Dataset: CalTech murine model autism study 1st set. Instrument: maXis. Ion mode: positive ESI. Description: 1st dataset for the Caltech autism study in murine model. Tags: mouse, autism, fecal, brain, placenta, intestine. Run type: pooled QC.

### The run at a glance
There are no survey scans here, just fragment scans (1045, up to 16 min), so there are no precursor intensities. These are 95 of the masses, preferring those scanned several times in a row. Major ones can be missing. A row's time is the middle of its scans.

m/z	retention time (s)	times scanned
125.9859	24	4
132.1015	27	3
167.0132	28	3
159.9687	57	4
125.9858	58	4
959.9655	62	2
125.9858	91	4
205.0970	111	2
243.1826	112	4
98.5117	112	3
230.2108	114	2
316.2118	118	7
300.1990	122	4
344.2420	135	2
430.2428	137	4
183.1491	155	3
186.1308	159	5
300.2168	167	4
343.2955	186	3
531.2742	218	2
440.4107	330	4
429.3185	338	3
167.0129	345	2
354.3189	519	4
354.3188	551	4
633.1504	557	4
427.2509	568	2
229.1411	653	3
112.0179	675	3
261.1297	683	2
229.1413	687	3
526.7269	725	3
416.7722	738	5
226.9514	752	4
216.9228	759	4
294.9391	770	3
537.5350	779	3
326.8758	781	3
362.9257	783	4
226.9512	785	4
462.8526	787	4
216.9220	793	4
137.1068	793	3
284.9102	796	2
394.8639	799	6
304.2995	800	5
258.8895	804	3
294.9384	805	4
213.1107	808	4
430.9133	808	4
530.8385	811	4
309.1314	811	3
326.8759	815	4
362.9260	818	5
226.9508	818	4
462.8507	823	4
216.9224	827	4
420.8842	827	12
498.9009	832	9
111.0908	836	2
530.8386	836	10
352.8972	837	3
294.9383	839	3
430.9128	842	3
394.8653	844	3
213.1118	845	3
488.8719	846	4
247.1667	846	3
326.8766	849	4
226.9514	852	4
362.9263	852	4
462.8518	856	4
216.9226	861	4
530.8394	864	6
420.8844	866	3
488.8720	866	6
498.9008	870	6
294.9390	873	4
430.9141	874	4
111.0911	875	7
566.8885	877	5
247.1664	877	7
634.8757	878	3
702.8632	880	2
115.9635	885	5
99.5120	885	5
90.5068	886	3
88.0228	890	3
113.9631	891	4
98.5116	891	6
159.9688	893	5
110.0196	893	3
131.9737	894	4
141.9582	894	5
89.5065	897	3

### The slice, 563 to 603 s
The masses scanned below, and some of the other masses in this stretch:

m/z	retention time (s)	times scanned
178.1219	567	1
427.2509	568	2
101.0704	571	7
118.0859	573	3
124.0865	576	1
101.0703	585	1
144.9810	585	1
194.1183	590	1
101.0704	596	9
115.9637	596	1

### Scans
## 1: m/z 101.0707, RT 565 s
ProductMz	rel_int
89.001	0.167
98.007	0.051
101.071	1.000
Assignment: Best ion formula, uncertain: C4H9N2O+.

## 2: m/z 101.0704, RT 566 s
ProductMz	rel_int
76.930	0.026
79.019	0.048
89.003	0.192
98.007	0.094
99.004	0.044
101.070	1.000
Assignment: Best ion formula, uncertain: C4H9N2O+. A better scan would help confirm this.

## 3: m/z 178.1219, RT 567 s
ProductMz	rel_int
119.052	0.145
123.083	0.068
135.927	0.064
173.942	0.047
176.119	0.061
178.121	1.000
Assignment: Best ion formula, uncertain: C11H16NO+.

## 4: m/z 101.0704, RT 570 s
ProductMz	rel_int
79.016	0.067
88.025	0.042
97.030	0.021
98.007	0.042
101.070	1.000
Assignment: Best ion formula, uncertain: C4H9N2O+. A better scan would help confirm this.

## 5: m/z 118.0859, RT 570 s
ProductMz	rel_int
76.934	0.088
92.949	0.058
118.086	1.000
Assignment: Best ion formula, uncertain: C5H12NO2+.

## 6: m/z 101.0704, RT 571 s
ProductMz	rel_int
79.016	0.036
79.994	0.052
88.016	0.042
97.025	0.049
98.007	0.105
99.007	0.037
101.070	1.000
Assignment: Composition C4H9N2O+; not identified further. A better scan would help confirm this.

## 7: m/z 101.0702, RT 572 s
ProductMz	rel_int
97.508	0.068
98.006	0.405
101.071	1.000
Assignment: Best ion formula, uncertain: C4H9N2O+. A better scan would help confirm this.

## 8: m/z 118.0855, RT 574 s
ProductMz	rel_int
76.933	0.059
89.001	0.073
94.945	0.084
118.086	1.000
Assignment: Best ion formula, uncertain: C5H12NO2+. A better scan would help confirm this.

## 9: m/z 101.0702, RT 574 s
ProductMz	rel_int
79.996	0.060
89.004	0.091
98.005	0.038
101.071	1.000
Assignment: Best ion formula, uncertain: C4H9N2O+. A better scan would help confirm this.

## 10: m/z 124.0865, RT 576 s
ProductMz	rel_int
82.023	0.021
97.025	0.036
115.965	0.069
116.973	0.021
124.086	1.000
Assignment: Best ion formula, uncertain: C6H10N3+.

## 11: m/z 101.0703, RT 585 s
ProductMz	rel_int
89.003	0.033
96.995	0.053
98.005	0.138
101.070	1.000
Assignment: Composition C4H9N2O+; not identified further. A better scan would help confirm this.

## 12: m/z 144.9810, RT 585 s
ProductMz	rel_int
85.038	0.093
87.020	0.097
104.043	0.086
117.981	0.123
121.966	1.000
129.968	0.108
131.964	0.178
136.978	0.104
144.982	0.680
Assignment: Best ion formula, uncertain: C2H7ClO3P+. A better scan would help confirm this. Some main peaks are unassigned, so the spectrum may be mixed.

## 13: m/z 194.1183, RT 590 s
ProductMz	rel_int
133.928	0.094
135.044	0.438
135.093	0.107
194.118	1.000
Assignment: Best ion formula, uncertain: C11H16NO2+. (p = 0.64).
Peak assignments: 194.118 = C11H16NO2+ (precursor); 135.044 = C8H7O2+ (loss of C3H9N)

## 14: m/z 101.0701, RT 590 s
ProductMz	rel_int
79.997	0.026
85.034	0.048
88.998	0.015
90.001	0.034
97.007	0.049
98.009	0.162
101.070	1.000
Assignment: Composition C4H9N2O+; not identified further. A better scan would help confirm this.

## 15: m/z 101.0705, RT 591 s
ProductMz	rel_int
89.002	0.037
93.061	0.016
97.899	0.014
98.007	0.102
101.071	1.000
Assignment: Likely formula C4H8N2O ([M+H]+, ion C4H9N2O+).

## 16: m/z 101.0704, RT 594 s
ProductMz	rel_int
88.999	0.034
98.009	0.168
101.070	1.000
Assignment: Composition C4H9N2O+; not identified further. A better scan would help confirm this.

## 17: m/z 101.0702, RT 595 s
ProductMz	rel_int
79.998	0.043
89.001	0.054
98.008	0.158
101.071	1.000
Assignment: Composition C4H9N2O+; not identified further. A better scan would help confirm this.

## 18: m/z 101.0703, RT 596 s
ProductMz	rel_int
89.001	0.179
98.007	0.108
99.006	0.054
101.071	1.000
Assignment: Best ion formula, uncertain: C4H9N2O+. A better scan would help confirm this.

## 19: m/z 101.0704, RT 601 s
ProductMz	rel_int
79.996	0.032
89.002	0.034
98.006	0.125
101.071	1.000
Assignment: Composition C4H9N2O+; not identified further. A better scan would help confirm this.

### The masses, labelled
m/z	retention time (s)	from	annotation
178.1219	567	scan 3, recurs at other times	tentatively C11H16NO+ (perhaps background, or a peak's tail)
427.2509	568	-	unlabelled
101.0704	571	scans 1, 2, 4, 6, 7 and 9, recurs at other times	tentatively C4H9N2O+ (perhaps background, or a peak's tail)
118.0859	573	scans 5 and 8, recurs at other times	tentatively C5H12NO2+ (perhaps background, or a peak's tail)
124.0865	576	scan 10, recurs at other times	tentatively C6H10N3+ (perhaps background, or a peak's tail)
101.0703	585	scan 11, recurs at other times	probably C4H9N2O+ (perhaps background, or a peak's tail)
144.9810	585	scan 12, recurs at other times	tentatively C2H7ClO3P+ (the spectrum may be mixed) (perhaps background, or a peak's tail)
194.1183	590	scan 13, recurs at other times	tentatively C11H16NO2+ (perhaps background, or a peak's tail)
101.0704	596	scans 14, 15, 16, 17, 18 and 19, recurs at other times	probably C4H8N2O [M+H]+ (perhaps background, or a peak's tail)
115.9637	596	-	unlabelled